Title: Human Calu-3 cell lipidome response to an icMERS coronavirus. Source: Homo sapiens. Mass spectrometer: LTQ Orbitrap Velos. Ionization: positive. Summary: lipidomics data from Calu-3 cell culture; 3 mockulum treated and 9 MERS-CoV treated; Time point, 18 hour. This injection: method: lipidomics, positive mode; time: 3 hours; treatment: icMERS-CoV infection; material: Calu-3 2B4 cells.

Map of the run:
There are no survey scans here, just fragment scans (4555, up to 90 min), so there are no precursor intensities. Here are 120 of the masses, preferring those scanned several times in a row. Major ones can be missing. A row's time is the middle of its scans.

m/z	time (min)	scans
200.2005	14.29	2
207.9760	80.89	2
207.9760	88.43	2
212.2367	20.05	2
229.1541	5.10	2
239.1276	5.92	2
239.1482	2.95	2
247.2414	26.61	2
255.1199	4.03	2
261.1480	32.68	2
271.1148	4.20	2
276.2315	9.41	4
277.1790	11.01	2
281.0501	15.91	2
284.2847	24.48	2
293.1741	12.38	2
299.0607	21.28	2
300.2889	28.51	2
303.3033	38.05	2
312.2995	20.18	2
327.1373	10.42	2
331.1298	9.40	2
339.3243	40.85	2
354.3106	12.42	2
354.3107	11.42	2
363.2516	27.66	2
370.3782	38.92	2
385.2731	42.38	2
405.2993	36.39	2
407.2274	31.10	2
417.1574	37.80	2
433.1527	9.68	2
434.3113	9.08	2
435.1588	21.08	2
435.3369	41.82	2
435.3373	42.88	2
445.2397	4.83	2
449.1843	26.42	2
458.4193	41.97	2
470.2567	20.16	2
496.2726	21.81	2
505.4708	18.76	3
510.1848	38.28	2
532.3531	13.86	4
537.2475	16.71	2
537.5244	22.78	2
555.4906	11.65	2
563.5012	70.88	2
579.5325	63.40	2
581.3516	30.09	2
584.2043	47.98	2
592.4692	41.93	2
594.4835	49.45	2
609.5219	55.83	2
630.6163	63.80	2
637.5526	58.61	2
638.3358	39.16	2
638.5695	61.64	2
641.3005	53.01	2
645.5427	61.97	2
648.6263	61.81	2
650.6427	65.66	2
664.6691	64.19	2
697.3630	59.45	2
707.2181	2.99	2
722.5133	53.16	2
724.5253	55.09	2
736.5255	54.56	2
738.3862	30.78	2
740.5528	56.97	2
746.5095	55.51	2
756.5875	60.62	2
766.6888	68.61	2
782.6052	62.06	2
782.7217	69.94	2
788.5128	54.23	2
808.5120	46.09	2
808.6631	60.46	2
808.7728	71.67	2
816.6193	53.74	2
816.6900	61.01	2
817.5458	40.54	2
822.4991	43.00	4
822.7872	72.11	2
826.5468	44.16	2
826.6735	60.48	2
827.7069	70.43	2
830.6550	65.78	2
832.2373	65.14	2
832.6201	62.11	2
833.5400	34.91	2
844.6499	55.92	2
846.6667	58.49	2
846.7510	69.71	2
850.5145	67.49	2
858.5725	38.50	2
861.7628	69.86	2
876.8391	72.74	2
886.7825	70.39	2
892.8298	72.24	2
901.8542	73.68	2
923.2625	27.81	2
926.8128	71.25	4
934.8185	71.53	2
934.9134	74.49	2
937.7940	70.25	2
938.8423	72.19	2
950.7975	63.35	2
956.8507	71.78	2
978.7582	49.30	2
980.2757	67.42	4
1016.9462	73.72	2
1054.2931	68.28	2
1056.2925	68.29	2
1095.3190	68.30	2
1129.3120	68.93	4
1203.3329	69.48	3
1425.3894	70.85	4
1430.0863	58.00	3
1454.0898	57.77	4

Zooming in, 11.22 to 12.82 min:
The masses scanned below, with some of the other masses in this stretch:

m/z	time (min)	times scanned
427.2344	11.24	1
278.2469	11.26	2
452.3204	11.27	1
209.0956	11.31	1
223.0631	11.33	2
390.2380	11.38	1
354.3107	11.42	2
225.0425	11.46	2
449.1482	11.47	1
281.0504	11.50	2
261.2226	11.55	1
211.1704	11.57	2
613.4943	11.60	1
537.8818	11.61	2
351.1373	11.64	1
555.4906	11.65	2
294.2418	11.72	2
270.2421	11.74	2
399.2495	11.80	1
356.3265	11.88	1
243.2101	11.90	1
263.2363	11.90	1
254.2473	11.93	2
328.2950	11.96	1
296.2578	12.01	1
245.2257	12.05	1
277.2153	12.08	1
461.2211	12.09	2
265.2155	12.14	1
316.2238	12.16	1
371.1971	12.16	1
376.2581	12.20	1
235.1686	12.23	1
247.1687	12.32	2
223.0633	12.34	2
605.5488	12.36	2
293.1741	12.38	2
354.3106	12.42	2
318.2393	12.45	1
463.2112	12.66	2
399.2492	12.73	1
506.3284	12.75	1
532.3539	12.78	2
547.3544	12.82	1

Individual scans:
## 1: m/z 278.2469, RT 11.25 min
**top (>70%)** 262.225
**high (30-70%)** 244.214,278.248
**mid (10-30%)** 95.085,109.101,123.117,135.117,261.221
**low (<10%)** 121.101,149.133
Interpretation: The ion is C18H32NO+. A better scan would help confirm this. Some main peaks are unassigned, so the spectrum may be mixed.

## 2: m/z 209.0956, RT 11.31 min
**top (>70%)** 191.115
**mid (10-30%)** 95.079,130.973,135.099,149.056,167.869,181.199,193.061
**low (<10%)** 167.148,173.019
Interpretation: The ion is C15H13O+. A better scan would help confirm this. Some main peaks are unassigned, so the spectrum may be mixed.

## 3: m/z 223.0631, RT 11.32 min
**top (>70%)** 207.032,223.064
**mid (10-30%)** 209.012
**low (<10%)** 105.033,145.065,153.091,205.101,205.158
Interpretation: Reads as siloxane background ion. Estimated probability 0.95.

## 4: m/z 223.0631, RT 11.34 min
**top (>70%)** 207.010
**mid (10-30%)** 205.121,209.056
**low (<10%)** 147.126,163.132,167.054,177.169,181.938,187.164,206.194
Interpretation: Reads as siloxane background ion. A better scan would help confirm this. Estimated probability 0.93.

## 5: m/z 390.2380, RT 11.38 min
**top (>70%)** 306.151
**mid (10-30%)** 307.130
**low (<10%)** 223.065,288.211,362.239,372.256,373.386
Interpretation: Ion formula probably C21H32N3O4+. A better scan would help confirm this. Some main peaks are unassigned, so the spectrum may be mixed.

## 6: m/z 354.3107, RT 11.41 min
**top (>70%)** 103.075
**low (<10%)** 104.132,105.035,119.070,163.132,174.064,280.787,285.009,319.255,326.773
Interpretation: Reads as siloxane background ion. A better scan would help confirm this. Estimated probability 0.93.

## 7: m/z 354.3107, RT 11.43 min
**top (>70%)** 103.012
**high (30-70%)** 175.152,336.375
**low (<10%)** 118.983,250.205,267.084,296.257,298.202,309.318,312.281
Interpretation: Reads as siloxane background ion. A better scan would help confirm this. Estimated probability 0.93.

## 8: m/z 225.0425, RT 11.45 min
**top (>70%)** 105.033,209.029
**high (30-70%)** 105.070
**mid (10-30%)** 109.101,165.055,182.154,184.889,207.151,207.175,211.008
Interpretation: Small ions: 105.070 C8H9+.

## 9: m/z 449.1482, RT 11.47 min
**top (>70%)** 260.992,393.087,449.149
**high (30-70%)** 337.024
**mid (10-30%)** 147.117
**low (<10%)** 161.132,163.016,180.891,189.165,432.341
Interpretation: Neutral losses: C4H8 to 393.087. Small ions: 147.117 C11H15+.

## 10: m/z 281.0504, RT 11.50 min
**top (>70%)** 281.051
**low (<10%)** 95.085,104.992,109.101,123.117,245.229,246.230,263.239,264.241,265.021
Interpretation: Unknown.

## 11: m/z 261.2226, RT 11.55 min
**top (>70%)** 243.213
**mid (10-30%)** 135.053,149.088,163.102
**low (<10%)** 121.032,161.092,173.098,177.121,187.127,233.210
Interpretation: Neutral losses: H2O to 243.213.

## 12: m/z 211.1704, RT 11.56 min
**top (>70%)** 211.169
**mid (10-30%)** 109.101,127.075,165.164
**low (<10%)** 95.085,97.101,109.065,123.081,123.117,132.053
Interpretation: Small ions: 165.164 C12H21+, 127.075 C7H11O2+, 123.117 C9H15+, 123.081 C8H11O+, 109.101 C8H13+, 109.065 C7H9O+, 97.101 C7H13+, 95.085 C7H11+.

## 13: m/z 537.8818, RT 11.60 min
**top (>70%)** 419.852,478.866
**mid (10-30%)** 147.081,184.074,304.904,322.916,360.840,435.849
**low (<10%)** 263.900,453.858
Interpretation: Reads as inorganic or metal-containing ion. Estimated probability 0.80.

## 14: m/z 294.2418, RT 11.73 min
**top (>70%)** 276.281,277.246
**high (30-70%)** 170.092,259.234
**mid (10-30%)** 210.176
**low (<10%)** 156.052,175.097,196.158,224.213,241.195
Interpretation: Ion formula probably C18H32NO2+. Some main peaks are unassigned, so the spectrum may be mixed.

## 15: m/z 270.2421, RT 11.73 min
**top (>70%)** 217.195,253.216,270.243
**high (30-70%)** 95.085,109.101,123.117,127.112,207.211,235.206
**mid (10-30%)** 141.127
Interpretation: The ion is C16H32NO2+. Estimated probability 0.99.
Peak assignments: 95.085: C7H11+ | 109.101: C8H13+ | 123.117: C9H15+ | 127.112: C8H15O+ | 141.127: C9H17O+ | 207.211: C15H27+ (loss of CH5NO2) | 217.195: C16H25+ (loss of 2 H2O + NH3) | 235.206: C16H27O+ (loss of H2O + NH3) | 253.216: C16H29O2+ (loss of NH3) | 270.243: precursor

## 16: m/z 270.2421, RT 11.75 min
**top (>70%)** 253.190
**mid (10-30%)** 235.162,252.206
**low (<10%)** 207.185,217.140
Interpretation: The ion is C16H32NO2+. A better scan would help confirm this. Some main peaks are unassigned, so the spectrum may be mixed.

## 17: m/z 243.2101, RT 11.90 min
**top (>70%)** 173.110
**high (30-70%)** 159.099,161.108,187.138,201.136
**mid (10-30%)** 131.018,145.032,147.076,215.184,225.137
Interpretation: The ion is C18H27+. A better scan would help confirm this. Some main peaks are unassigned, so the spectrum may be mixed.

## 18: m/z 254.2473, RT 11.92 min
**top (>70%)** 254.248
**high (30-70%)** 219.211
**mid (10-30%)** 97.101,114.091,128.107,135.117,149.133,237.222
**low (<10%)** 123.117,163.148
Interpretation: Likely formula C16H31NO ([M+H]+, ion C16H32NO+). Estimated probability 0.91. Class: Fatty Acyls.
Peak assignments: 97.101: C7H13+ | 114.091: C6H12NO+ | 123.117: C9H15+ | 128.107: C7H14NO+ | 135.117: C10H15+ | 219.211: C16H27+ (loss of H2O + NH3) | 237.222: C16H29O+ (loss of NH3) | 254.248: precursor

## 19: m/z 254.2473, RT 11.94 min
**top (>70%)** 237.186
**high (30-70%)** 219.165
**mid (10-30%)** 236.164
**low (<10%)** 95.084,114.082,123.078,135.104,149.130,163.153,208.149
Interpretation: The ion is C16H32NO+. A better scan would help confirm this. Some main peaks are unassigned, so the spectrum may be mixed.

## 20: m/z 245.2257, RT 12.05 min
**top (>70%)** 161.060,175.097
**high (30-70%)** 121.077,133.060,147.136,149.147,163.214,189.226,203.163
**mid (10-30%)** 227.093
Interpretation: The ion is C18H29+. A better scan would help confirm this. Some main peaks are unassigned, so the spectrum may be mixed.

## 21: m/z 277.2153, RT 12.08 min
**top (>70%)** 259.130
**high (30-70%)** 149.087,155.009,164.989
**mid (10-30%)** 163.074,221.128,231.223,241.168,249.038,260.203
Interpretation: The ion is C18H29O2+. A better scan would help confirm this. Some main peaks are unassigned, so the spectrum may be mixed.

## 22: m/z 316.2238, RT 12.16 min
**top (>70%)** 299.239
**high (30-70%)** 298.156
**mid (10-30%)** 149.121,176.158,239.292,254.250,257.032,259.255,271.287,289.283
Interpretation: The ion is C18H31NNaO2+. Another ion of the same compound would help confirm this.

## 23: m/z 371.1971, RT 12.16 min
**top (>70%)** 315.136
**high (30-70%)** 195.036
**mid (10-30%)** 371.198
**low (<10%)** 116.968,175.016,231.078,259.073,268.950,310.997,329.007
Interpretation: Neutral losses: C4H8 to 315.136. Formula candidates: C19H32O5P+ 0.25.

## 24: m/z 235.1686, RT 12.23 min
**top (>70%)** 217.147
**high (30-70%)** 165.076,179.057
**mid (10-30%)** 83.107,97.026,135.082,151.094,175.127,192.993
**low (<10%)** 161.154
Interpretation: The ion is C15H23O2+. A better scan would help confirm this. Some main peaks are unassigned, so the spectrum may be mixed.

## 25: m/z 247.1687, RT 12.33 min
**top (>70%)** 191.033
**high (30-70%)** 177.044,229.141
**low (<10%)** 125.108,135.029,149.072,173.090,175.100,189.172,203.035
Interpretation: The ion is C16H23O2+. A better scan would help confirm this. Some main peaks are unassigned, so the spectrum may be mixed.

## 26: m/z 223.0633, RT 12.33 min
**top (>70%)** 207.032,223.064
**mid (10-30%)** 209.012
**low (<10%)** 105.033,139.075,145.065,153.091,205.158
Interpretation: Reads as siloxane background ion. Estimated probability 0.95.

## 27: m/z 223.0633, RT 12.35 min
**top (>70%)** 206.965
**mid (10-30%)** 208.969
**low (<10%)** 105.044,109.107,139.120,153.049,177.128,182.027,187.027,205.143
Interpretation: Reads as siloxane background ion. A better scan would help confirm this. Estimated probability 0.93.

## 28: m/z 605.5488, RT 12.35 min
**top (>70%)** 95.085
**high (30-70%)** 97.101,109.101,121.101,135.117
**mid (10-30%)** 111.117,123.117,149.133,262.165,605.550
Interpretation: Likely formula C39H74O5 ([M+H-H2O]+, ion C39H73O4+). Estimated probability 0.91. Class: Glycerolipids.
Peak assignments: 95.085: C7H11+ | 97.101: C7H13+ | 109.101: C8H13+ | 111.117: C8H15+ | 121.101: C9H13+ | 123.117: C9H15+ | 135.117: C10H15+ | 149.133: C11H17+ | 605.550: precursor

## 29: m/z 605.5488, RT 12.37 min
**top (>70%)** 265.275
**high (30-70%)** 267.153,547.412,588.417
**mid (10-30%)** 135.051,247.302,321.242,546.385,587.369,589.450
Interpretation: The ion is C39H73O4+. A better scan would help confirm this.

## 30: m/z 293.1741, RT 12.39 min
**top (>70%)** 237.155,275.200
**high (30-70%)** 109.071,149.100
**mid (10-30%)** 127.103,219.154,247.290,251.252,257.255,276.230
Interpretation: The ion is C17H25O4+. A better scan would help confirm this. Some main peaks are unassigned, so the spectrum may be mixed.

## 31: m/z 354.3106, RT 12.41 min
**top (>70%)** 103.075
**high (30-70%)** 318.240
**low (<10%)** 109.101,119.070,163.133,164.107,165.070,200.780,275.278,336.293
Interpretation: Small ions: 119.070 C5H11O3+, 103.075 C5H11O2+.

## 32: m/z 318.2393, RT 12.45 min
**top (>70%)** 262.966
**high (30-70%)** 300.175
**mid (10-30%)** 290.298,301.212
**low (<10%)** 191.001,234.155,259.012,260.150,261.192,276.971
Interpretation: The ion is C18H33NNaO2+. Another ion of the same compound would help confirm this.

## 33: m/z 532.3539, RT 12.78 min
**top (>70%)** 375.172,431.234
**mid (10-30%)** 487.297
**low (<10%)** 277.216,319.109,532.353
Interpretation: Neutral losses: C2H7N to 487.297. Formula candidates: C31H51NO4P+ 0.21.

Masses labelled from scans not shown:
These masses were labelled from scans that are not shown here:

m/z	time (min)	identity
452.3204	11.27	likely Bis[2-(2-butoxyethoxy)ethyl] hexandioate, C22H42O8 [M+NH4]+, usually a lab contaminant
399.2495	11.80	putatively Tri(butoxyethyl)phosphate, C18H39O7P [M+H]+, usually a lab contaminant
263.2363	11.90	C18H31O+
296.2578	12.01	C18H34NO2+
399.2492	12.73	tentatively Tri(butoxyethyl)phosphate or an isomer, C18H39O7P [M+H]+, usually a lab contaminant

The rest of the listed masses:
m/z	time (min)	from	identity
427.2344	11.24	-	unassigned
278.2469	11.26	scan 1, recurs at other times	probably C18H32NO+ (the spectrum may be mixed) (perhaps background, or a peak's tail)
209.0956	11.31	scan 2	probably C15H13O+ (the spectrum may be mixed)
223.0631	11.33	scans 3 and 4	probably a siloxane background ion
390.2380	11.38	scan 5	tentatively C21H32N3O4+ (the spectrum may be mixed)
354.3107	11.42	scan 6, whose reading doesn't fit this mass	unassigned
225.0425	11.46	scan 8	unassigned
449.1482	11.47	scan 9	unassigned
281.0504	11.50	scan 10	unassigned
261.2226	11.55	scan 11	unassigned
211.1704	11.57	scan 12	unassigned
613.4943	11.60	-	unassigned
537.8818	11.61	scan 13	probably an inorganic or metal-containing ion
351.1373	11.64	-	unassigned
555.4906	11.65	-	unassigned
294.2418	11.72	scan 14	tentatively C18H32NO2+ (the spectrum may be mixed)
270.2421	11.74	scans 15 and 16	C16H32NO2+
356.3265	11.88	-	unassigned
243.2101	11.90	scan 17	probably C18H27+ (the spectrum may be mixed)
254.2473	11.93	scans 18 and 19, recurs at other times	probably C16H31NO [M+H]+ (perhaps background, or a peak's tail)
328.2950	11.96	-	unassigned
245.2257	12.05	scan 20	probably C18H29+ (the spectrum may be mixed)
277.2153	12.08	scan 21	probably C18H29O2+ (the spectrum may be mixed)
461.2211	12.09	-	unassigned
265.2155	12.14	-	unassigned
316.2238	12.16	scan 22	probably C18H31NNaO2+
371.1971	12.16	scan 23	unassigned
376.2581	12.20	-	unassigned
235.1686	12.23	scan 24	probably C15H23O2+ (the spectrum may be mixed)
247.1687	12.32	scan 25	probably C16H23O2+ (the spectrum may be mixed)
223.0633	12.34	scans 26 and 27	probably a siloxane background ion
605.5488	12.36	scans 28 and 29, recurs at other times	probably C39H74O5 [M+H-H2O]+ (perhaps background, or a peak's tail)
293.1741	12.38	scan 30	probably C17H25O4+ (the spectrum may be mixed)
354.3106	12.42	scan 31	unassigned
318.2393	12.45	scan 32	probably C18H33NNaO2+
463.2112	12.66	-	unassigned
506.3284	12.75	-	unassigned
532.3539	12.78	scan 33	unassigned
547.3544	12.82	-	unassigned